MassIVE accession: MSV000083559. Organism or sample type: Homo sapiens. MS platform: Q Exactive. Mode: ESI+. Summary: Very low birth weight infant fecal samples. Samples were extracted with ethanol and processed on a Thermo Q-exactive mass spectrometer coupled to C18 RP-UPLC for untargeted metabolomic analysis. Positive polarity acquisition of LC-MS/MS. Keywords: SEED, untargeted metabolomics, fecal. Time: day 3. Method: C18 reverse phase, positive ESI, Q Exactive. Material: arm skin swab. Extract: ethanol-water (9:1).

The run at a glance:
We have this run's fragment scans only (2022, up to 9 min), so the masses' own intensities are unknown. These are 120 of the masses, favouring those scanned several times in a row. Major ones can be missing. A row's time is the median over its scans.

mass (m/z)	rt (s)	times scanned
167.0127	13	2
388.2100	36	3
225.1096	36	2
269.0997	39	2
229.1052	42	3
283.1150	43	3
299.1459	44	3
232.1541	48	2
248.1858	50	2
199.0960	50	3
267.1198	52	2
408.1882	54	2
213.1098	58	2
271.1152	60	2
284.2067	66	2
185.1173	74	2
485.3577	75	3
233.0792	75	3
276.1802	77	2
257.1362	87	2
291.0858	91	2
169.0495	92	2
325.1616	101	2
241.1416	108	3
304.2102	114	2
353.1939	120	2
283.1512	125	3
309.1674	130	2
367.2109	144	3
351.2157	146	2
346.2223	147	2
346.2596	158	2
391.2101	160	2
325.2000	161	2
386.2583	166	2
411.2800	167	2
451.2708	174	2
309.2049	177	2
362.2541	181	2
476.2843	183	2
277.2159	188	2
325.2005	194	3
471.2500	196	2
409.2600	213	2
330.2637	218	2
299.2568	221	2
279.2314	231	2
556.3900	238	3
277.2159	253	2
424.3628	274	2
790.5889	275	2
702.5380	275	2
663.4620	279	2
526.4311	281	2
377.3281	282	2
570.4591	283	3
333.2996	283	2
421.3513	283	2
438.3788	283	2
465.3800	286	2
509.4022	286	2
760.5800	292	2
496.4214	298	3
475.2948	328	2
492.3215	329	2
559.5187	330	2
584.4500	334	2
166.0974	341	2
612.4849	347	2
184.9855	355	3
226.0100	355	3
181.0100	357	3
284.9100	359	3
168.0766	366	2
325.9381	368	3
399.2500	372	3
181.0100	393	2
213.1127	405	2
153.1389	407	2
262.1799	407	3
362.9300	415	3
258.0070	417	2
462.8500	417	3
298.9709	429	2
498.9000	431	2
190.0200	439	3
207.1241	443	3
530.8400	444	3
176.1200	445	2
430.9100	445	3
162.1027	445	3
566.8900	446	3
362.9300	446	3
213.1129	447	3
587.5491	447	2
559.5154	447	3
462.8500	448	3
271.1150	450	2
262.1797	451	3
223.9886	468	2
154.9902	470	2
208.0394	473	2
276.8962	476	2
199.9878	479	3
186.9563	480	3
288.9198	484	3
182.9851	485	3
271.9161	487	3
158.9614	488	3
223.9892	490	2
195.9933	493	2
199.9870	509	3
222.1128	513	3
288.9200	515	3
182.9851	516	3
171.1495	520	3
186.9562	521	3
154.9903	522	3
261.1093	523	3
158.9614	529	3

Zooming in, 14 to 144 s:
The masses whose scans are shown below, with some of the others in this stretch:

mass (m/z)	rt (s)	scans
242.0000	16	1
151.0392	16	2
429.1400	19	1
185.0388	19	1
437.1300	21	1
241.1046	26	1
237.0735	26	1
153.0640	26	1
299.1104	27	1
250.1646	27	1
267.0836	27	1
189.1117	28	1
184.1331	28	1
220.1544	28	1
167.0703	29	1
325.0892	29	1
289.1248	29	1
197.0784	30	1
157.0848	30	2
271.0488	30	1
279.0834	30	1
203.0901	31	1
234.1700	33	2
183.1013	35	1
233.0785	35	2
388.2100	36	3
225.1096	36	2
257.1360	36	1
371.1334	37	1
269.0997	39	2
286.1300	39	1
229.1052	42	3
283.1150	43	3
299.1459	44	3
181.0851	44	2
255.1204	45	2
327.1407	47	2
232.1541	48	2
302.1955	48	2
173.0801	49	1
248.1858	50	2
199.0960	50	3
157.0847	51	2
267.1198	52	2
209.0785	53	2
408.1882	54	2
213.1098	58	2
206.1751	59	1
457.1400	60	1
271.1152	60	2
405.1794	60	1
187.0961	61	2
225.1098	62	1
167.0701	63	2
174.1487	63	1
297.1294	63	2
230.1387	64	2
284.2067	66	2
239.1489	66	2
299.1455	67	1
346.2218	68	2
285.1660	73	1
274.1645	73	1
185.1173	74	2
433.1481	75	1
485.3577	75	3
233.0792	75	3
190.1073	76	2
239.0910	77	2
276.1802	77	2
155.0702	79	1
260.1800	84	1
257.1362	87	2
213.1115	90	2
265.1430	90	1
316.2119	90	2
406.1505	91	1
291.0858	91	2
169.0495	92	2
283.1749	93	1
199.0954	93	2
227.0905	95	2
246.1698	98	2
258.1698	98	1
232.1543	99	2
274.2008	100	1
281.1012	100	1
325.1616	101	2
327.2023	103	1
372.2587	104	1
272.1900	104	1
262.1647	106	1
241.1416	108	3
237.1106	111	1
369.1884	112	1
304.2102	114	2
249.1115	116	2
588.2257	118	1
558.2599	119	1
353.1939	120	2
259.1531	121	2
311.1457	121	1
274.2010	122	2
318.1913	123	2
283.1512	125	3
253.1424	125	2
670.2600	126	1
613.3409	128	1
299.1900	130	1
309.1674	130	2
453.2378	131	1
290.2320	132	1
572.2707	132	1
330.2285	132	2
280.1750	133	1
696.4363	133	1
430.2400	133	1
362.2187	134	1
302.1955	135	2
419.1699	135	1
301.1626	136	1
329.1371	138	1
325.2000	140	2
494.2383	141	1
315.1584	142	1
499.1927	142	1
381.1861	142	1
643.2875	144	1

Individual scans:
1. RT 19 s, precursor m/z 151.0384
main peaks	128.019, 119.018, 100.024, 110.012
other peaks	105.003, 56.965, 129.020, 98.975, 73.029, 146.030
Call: Fragments with one fitting formula: 73.029 C3H5O2+.

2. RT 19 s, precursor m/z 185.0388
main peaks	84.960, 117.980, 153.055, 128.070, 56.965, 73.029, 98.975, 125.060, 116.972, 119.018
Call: Fragments with one fitting formula: 125.060 C7H9O2+, 73.029 C3H5O2+.

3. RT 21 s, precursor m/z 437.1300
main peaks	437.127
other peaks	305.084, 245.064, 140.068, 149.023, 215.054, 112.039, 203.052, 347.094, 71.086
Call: Fragments with one fitting formula: 112.039 C5H6NO2+, 71.086 C5H11+.

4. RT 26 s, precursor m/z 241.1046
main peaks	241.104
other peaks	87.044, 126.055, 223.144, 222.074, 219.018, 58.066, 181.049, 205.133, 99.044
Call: Fragments with one fitting formula: 87.044 C4H7O2+, 58.066 C3H8N+.

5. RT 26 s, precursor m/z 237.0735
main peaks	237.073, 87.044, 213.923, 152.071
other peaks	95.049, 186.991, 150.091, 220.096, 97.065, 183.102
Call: Ion formula probably C10H14NaO5+. Another ion of the same compound would help confirm this.

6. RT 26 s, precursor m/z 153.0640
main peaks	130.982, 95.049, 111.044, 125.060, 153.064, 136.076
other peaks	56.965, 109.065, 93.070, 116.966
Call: Fragments with one fitting formula: 125.060 C7H9O2+, 111.044 C6H7O2+, 109.065 C7H9O+, 95.049 C6H7O+.

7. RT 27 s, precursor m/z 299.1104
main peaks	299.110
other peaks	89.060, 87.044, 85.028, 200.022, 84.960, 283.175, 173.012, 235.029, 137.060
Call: Ion formula probably C12H20NaO7+. Another ion of the same compound would help confirm this.

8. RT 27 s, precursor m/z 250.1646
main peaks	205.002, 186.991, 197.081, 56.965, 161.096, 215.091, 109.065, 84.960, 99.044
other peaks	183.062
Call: Ion formula C11H24NO5+; adduct and structure open. Another ion of the same compound would help confirm this. Much of the strong signal is not assigned to this ion.

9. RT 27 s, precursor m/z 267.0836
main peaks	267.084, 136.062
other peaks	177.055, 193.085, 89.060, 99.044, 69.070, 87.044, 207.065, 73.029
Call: Ion formula probably C11H16NaO6+. Estimated probability 0.59.
Peak assignments:
  69.070 = C5H9+
  73.029 = C3H5O2+
  87.044 = C4H7O2+
  89.060 = C4H9O2+
  99.044 = C5H7O2+
  177.055 = C10H9O3+
  193.085 = C11H13O3+
  207.065 = C11H11O4+
  267.084 = precursor

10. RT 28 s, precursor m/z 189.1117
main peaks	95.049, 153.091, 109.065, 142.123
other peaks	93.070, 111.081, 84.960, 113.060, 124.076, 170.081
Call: Ion C9H17O4+, likely [M+H]+ of C9H16O4; structure open. Estimated probability 0.81.
Peak assignments:
  93.070 = C7H9+
  95.049 = C6H7O+
  109.065 = C7H9O+
  111.081 = C7H11O+ (loss of C2H6O3)
  113.060 = C6H9O2+ (loss of C3H8O2)
  153.091 = C9H13O2+ (loss of 2 H2O)

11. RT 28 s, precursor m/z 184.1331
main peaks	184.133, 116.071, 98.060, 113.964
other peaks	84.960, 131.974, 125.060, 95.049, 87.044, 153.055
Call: Ion C10H18NO2+, likely [M+H]+ of C10H17NO2; structure open. Estimated probability 0.87.
Peak assignments:
  87.044 = C4H7O2+ (loss of C6H11N)
  95.049 = C6H7O+ (loss of C4H11NO)
  98.060 = C5H8NO+ (loss of C5H10O)
  116.071 = C5H10NO2+ (loss of C5H8)
  125.060 = C7H9O2+ (loss of C3H9N)
  184.133 = precursor

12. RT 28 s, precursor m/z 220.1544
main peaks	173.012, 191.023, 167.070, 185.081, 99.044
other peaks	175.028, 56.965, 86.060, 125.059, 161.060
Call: Ion formula probably C10H22NO4+. This scan alone may not settle the call. Much of the strong signal is not assigned to this ion.

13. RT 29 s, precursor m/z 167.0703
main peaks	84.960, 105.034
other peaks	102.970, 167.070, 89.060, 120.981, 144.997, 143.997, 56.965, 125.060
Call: Ion formula C9H11O3+; adduct and structure open. Possibly formed in the source. Much of the strong signal is not assigned to this ion.

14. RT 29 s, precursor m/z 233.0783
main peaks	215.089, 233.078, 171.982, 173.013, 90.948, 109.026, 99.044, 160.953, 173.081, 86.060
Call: Ion formula probably C11H14NaO4+. Another ion of the same compound would help confirm this. Much of the strong signal is not assigned to this ion.

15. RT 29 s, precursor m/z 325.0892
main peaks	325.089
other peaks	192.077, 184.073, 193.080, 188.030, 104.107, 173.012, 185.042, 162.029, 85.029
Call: Ion formula probably C13H18NaO8+. This scan alone may not settle the call.

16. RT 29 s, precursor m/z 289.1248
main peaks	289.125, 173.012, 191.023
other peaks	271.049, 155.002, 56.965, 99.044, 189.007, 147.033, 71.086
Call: Ion formula C11H22NaO7+; adduct and structure open. Another ion of the same compound would help confirm this.

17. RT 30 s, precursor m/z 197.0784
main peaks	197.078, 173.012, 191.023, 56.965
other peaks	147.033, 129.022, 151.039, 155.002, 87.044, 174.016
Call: Ion formula probably C8H14NaO4+. This scan alone may not settle the call. Much of the strong signal is not assigned to this ion.

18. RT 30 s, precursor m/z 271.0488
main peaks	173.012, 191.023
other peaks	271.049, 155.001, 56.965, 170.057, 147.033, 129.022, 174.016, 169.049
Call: Reads as metal adduct ion. Estimated probability 0.67.

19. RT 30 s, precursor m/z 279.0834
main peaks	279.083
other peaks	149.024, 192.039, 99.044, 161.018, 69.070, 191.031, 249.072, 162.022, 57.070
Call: Ion formula probably C12H16NaO6+. This scan alone may not settle the call. Estimated probability 0.85.
Chance of each structure for C12H16O6 [M+Na]+:
  phenylglucoside, OCC1OC(Oc2ccccc2)C(O)C(O)C1O (18%)
  2-(hydroxymethyl)-5-(4-methoxyphenoxy)oxolane-3,4-diol, COc1ccc(OC2OC(CO)C(O)C2O)cc1 (4%)
  2-(hydroxymethyl)-5-(2-methoxyphenoxy)oxolane-3,4-diol, COc1ccccc1OC1OC(CO)C(O)C1O (3%)
  other (75%)
Peak assignments:
  57.070 = C4H9+
  69.070 = C5H9+
  99.044 = C5H7O2+
  149.024 = C8H5O3+
  191.031 = C8H8NaO4+ (loss of C4H8O2)
  192.039 = C8H9NaO4+•
  249.072 = C11H14NaO5+ (loss of CH2O)
  279.083 = precursor

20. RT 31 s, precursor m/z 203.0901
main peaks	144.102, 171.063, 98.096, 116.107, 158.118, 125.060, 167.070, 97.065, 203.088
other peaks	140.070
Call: Ion formula C9H15O5+; adduct and structure open. This scan alone may not settle the call. Much of the strong signal is not assigned to this ion.

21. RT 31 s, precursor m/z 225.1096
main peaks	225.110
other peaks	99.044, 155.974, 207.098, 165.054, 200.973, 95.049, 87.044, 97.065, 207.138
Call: Ion C10H18NaO4+, likely [M+Na]+ of C10H18O4; structure open. Estimated probability 0.76.
Peak assignments:
  87.044 = C4H7O2+
  95.049 = C6H7O+
  97.065 = C6H9O+
  99.044 = C5H7O2+
  207.098 = C10H16NaO3+ (loss of H2O)
  225.110 = precursor

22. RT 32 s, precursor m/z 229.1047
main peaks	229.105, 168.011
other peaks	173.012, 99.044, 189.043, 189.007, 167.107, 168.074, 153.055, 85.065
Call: Fragments with one fitting formula: 85.065 C5H9O+.

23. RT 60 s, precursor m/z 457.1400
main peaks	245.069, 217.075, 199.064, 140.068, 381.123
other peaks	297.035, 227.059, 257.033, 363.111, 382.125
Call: Tentative formulas, best first: C21H26N2NaO6S+ 0.15.

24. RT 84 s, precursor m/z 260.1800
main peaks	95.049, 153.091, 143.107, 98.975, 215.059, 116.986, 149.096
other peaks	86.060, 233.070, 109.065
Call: Fragments with one fitting formula: 86.060 C4H8NO+.

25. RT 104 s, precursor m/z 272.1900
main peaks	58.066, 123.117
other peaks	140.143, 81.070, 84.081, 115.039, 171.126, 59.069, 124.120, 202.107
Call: Fragments with one fitting formula: 140.143 C9H18N+, 123.117 C9H15+, 84.081 C5H10N+, 81.070 C6H9+, 58.066 C3H8N+.

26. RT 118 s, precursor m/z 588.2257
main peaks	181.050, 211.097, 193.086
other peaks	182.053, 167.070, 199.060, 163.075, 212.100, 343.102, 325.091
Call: Ion C26H38NO14+, likely [M+NH4]+ of C26H34O14; structure open. Estimated probability 0.73.
Peak assignments:
  163.075 = C10H11O2+
  167.070 = C9H11O3+
  181.050 = C9H9O4+
  193.086 = C11H13O3+
  199.060 = C9H11O5+
  211.097 = C11H15O4+
  343.102 = C15H19O9+

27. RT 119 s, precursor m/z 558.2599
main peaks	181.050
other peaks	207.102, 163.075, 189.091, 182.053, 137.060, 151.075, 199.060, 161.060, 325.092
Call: Tentative formulas, best first: C32H36N3O6+ 0.10.

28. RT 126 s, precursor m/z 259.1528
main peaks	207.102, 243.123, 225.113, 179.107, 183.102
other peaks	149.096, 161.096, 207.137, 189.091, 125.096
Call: Ion formula probably C13H23O5+. Another ion of the same compound would help confirm this. Estimated probability 0.87.
Peak assignments:
  149.096 = C10H13O+
  161.096 = C11H13O+
  179.107 = C11H15O2+
  183.102 = C10H15O3+ (loss of C3H8O2)
  189.091 = C12H13O2+
  207.102 = C12H15O3+
  225.113 = C12H17O4+
  243.123 = C12H19O5+ (loss of CH4)

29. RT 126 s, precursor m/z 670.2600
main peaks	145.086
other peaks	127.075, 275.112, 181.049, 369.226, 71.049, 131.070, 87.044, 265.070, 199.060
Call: Fragments with one fitting formula: 145.086 C7H13O3+, 127.075 C7H11O2+, 87.044 C4H7O2+, 71.049 C4H7O+.

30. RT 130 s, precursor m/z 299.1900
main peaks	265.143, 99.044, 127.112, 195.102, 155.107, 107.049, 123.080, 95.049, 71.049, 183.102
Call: Fragments with one fitting formula: 127.112 C8H15O+, 107.049 C7H7O+, 99.044 C5H7O2+, 95.049 C6H7O+, 71.049 C4H7O+.

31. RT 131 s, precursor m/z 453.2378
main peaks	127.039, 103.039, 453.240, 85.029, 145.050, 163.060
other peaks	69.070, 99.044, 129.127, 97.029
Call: Tentative formulas, best first: C26H33N2O5+ 0.62. If right, neutral C26H32N2O5, [M+H]+. Under C26H33N2O5+: fragment formulas: 163.060 C6H11O5+, 145.050 C6H9O4+, 129.127 C8H17O+, 127.039 C6H7O3+, 103.039 C4H7O3+, 99.044 C5H7O2+, 97.029 C5H5O2+, 85.029 C4H5O2+, 69.070 C5H9+.

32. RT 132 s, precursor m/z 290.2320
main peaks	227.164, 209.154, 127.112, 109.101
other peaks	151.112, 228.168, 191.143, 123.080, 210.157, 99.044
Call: Ion C15H32NO4+, likely [M+NH4]+ of C15H28O4; structure open. Estimated probability 0.85.
Peak assignments:
  99.044 = C5H7O2+
  109.101 = C8H13+
  127.112 = C8H15O+
  151.112 = C10H15O+
  191.143 = C13H19O+
  209.154 = C13H21O2+
  227.164 = C13H23O3+

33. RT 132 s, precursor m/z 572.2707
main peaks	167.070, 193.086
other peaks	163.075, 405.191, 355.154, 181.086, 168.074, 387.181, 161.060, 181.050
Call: Tentatively Ssioriside, COc1cc(CC(CO)C(COC2OCC(O)C(O)C2O)Cc2cc(OC)c(O)c(OC)c2)cc(OC)c1O or a related isomer (C27H38O12, [M+NH4]+). Estimated probability 0.69.
Peak assignments:
  161.060 = C10H9O2+
  163.075 = C10H11O2+
  167.070 = C9H11O3+
  181.050 = C9H9O4+
  181.086 = C10H13O3+
  193.086 = C11H13O3+
  405.191 = C22H29O7+

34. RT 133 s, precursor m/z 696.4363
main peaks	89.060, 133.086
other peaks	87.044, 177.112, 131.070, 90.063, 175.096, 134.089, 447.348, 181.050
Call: Likely HO-PEG15-OH, OCCOCCOCCOCCOCCOCCOCCOCCOCCOCCOCCOCCOCCOCCOCCO (C30H62O16, [M+NH4]+). Estimated probability 0.89. Likely class: Organooxygen compounds.
Chance of each structure for C30H62O16 [M+NH4]+:
  HO-PEG15-OH, OCCOCCOCCOCCOCCOCCOCCOCCOCCOCCOCCOCCOCCOCCOCCO (89%)
  other (11%)
Peak assignments:
  87.044 = C4H7O2+
  89.060 = C4H9O2+ from *CCOCCO
  133.086 = C6H13O3+ from *CCOCCOCCO
  177.112 = C8H17O4+ from *CCOCCOCCOCCO

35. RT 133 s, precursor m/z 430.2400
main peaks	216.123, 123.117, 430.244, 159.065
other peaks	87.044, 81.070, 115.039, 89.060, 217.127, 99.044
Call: Fragments with one fitting formula: 123.117 C9H15+, 115.039 C5H7O3+, 99.044 C5H7O2+, 89.060 C4H9O2+, 87.044 C4H7O2+, 81.070 C6H9+.

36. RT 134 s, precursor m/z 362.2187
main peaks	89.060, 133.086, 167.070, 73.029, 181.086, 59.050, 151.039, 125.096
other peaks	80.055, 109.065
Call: Ion formula probably C17H32NO7+. This scan alone may not settle the call. Estimated probability 0.71.
Chance of each structure for C17H28O7 [M+NH4]+:
  Monic acid A, CC(=CC(=O)O)CC1OCC(CC2OC2C(C)C(C)O)C(O)C1O (16%)
  CC(=CC(=O)O)CC1(CC2OC2C(C)C(C)O)OCCC(O)C1O (3%)
  other (81%)
Peak assignments:
  59.050 = C3H7O+
  73.029 = C3H5O2+
  89.060 = C4H9O2+
  109.065 = C7H9O+
  133.086 = C6H13O3+
  151.039 = C8H7O3+
  167.070 = C9H11O3+
  181.086 = C10H13O3+

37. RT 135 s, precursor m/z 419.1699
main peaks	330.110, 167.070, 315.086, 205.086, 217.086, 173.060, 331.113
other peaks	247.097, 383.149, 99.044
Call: Tentatively syringaresinol, COc1cc(C2OCC3C(c4cc(OC)c(O)c(OC)c4)OCC23)cc(OC)c1O (C22H26O8, [M+H]+). Estimated probability 0.65.
Chance of each structure for C22H26O8 [M+H]+:
  syringaresinol, COc1cc(C2OCC3C(c4cc(OC)c(O)c(OC)c4)OCC23)cc(OC)c1O (65%)
  other (35%)
Peak assignments:
  99.044 = C5H7O2+
  167.070 = C9H11O3+
  173.060 = C11H9O2+
  205.086 = C12H13O3+
  217.086 = C13H13O3+
  247.097 = C14H15O4+
  315.086 = C17H15O6+
  330.110 = C18H18O6+•
  383.149 = C22H23O6+ (loss of 2 H2O)

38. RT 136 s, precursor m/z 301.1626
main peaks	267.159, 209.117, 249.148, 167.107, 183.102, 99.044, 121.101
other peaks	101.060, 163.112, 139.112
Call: Ion formula C15H25O6+; adduct and structure open. Estimated probability 0.93.
Peak assignments:
  99.044 = C5H7O2+
  101.060 = C5H9O2+
  139.112 = C9H15O+
  163.112 = C11H15O+
  167.107 = C10H15O2+
  183.102 = C10H15O3+
  209.117 = C12H17O3+ (loss of C3H8O3)

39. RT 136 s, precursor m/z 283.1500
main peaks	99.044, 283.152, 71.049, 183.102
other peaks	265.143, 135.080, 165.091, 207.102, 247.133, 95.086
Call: Fragments with one fitting formula: 99.044 C5H7O2+, 95.086 C7H11+, 71.049 C4H7O+. Tentative formulas, best first: C10H23N2O7+ 0.18.

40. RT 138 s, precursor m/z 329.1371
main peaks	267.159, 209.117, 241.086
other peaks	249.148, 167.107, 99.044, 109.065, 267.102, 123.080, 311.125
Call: Ion formula probably C19H21O5+. Another ion of the same compound would help confirm this.

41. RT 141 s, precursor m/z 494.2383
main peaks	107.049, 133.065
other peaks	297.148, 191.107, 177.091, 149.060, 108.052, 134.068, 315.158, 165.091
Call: [M+NH4]+ of 1,7-bis(4-hydroxyphenyl)-5-[(2R,3R,4S,5S,6R)-3,4,5-trihydroxy-6-(hydroxymethyl)oxan-2-yl]oxyheptan-3-one (C25H32O9); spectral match. O=C(CCc1ccc(O)cc1)CC(CCc1ccc(O)cc1)OC1OC(CO)C(O)C(O)C1O A positional isomer or stereoisomer could give the same spectrum.
Peak assignments:
  107.049 = C7H7O+
  133.065 = C9H9O+
  149.060 = C9H9O2+
  165.091 = C10H13O2+
  177.091 = C11H13O2+
  191.107 = C12H15O2+
  297.148 = C19H21O3+
  315.158 = C19H23O4+

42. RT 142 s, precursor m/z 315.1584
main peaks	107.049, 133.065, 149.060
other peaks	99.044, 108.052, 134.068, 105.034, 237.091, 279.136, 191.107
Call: Tentatively Platyphyllonol, O=C(CCc1ccc(O)cc1)CC(O)CCc1ccc(O)cc1 (C19H22O4, [M+H]+). Estimated probability 0.53.
Chance of each structure for C19H22O4 [M+H]+:
  Platyphyllonol, O=C(CCc1ccc(O)cc1)CC(O)CCc1ccc(O)cc1 (53%)
  other (47%)
Peak assignments:
  99.044 = C5H7O2+
  105.034 = C7H5O+
  107.049 = C7H7O+
  133.065 = C9H9O+
  149.060 = C9H9O2+
  191.107 = C12H15O2+
  237.091 = C16H13O2+

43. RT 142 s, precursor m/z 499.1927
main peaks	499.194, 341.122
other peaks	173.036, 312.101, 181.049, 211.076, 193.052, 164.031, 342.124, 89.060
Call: Elutes with scan 41, and the two masses fit one molecule, C25H32O9, as [M+NH4]+ there and [M+Na]+ here. That would make the ion C25H32NaO9+.
Peak assignments:
  89.060 = C4H9O2+
  181.049 = C9H9O4+
  211.076 = C14H11O2+
  312.101 = C18H16O5+•
  499.194 = precursor

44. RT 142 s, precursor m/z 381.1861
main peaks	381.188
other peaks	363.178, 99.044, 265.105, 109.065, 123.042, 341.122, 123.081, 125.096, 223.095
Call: Ion C18H30NaO7+, likely [M+Na]+ of C18H30O7; structure open. Estimated probability 0.81.
Peak assignments:
  99.044 = C5H7O2+
  109.065 = C7H9O+
  123.042 = C5H8NaO2+
  223.095 = C10H16NaO4+
  265.105 = C12H18NaO5+
  363.178 = C18H28NaO6+ (loss of H2O)
  381.188 = precursor

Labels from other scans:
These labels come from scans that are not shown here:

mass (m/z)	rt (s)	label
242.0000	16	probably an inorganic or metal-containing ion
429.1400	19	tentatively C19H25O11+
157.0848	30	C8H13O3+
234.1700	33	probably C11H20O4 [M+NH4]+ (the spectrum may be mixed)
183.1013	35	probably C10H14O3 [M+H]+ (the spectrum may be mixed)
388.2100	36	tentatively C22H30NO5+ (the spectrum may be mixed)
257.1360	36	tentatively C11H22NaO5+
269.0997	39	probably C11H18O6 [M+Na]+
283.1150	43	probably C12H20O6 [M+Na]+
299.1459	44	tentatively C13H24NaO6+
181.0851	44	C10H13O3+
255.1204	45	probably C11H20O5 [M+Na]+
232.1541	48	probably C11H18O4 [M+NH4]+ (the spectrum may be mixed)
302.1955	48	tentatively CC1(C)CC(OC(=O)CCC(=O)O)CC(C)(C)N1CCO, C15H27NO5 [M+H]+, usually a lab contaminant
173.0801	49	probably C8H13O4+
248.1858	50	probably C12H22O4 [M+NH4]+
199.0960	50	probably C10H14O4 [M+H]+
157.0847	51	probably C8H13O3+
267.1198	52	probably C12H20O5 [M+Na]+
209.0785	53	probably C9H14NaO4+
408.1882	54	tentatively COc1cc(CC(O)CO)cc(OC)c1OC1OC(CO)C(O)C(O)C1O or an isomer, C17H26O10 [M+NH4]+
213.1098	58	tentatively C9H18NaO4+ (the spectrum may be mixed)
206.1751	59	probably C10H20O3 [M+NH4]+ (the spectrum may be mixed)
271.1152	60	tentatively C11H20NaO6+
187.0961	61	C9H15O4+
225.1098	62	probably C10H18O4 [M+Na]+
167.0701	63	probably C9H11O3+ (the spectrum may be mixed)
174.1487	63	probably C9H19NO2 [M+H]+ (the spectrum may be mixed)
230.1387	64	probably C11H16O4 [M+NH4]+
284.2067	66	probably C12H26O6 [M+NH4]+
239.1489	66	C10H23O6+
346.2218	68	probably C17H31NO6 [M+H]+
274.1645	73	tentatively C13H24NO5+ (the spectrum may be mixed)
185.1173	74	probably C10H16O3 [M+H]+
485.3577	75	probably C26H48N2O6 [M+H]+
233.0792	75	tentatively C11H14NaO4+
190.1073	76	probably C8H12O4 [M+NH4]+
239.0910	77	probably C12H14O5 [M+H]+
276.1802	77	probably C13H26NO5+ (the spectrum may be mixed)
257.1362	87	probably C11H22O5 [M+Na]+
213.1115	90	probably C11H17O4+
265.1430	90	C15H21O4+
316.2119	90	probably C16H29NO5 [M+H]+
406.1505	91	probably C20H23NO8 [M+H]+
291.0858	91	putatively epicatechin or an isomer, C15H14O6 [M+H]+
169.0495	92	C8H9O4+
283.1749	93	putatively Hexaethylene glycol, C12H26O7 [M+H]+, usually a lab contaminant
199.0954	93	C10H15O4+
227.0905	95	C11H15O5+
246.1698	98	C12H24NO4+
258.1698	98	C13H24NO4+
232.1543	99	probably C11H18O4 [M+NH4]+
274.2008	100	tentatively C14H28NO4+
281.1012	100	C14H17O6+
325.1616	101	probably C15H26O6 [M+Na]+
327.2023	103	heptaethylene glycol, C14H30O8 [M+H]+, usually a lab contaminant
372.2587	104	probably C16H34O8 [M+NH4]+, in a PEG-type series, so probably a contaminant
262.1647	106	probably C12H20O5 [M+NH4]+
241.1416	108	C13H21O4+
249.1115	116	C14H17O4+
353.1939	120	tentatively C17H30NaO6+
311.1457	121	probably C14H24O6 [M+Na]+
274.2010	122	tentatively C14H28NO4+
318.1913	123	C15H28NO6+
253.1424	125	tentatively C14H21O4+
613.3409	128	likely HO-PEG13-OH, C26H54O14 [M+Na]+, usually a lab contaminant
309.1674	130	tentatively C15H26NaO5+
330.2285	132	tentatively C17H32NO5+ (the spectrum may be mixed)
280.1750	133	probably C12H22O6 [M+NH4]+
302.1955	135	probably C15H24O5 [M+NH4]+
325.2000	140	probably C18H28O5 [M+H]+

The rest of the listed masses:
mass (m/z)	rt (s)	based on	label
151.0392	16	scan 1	unknown
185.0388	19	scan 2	unknown
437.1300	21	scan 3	unknown
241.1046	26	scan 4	unknown
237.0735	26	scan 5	tentatively C10H14NaO5+
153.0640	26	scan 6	unknown
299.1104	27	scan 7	tentatively C12H20NaO7+
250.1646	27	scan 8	probably C11H24NO5+ (the spectrum may be mixed)
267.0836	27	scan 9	tentatively C11H16NaO6+
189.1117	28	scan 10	probably C9H16O4 [M+H]+
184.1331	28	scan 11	probably C10H17NO2 [M+H]+
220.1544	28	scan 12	tentatively C10H22NO4+ (the spectrum may be mixed)
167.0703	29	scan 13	probably C9H11O3+ (the spectrum may be mixed)
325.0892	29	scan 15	tentatively C13H18NaO8+
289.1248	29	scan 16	probably C11H22NaO7+
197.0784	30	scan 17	tentatively C8H14NaO4+ (the spectrum may be mixed)
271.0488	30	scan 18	probably a metal adduct ion
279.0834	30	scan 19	tentatively C12H16NaO6+
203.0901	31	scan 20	probably C9H15O5+ (the spectrum may be mixed)
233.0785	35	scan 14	tentatively C11H14NaO4+ (the spectrum may be mixed)
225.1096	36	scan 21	probably C10H18O4 [M+Na]+
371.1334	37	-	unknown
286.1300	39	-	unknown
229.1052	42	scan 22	unknown
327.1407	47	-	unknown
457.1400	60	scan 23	unknown
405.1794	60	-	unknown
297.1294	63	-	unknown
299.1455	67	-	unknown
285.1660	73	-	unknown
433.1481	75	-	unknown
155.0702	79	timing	probably [M+H-H2O]+ of the molecule that gives 190.1073 (C8H12O4)
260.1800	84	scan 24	unknown
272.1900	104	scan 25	unknown
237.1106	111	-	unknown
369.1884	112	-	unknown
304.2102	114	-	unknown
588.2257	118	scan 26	probably C26H34O14 [M+NH4]+
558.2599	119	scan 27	unknown
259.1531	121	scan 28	tentatively C13H23O5+
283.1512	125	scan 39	unknown
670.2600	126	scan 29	unknown
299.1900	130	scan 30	unknown
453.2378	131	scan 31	unknown
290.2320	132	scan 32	probably C15H28O4 [M+NH4]+
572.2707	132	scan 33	tentatively Ssioriside or an isomer, C27H38O12 [M+NH4]+
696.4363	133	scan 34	likely HO-PEG15-OH, C30H62O16 [M+NH4]+, usually a lab contaminant
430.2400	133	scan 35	unknown
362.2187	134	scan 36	tentatively C17H32NO7+
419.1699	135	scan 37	tentatively syringaresinol, C22H26O8 [M+H]+
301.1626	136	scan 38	C15H25O6+
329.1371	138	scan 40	tentatively C19H21O5+
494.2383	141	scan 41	putatively 1,7-bis(4-hydroxyphenyl)-5-[(2R,3R,4S,5S,6R)-3,4,5-trihydroxy-6-(hydroxymethyl)oxan-2-yl]oxyheptan-3-one or an isomer, C25H32O9 [M+NH4]+
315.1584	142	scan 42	tentatively Platyphyllonol, C19H22O4 [M+H]+
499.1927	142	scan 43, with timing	probably [M+Na]+ of the molecule that gives 494.2383 (C25H32O9)
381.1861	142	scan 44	probably C18H30O7 [M+Na]+
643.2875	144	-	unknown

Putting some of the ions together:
- At 76 s, 2 masses probably come from one molecule, C8H12O4: 190.1073 [M+NH4]+ and 155.0702 [M+H-H2O]+.
- At 141 s, 2 masses probably come from one molecule, putatively 1,7-bis(4-hydroxyphenyl)-5-[(2R,3R,4S,5S,6R)-3,4,5-trihydroxy-6-(hydroxymethyl)oxan-2-yl]oxyheptan-3-one or an isomer (C25H32O9): 494.2383 [M+NH4]+ and 499.1927 [M+Na]+.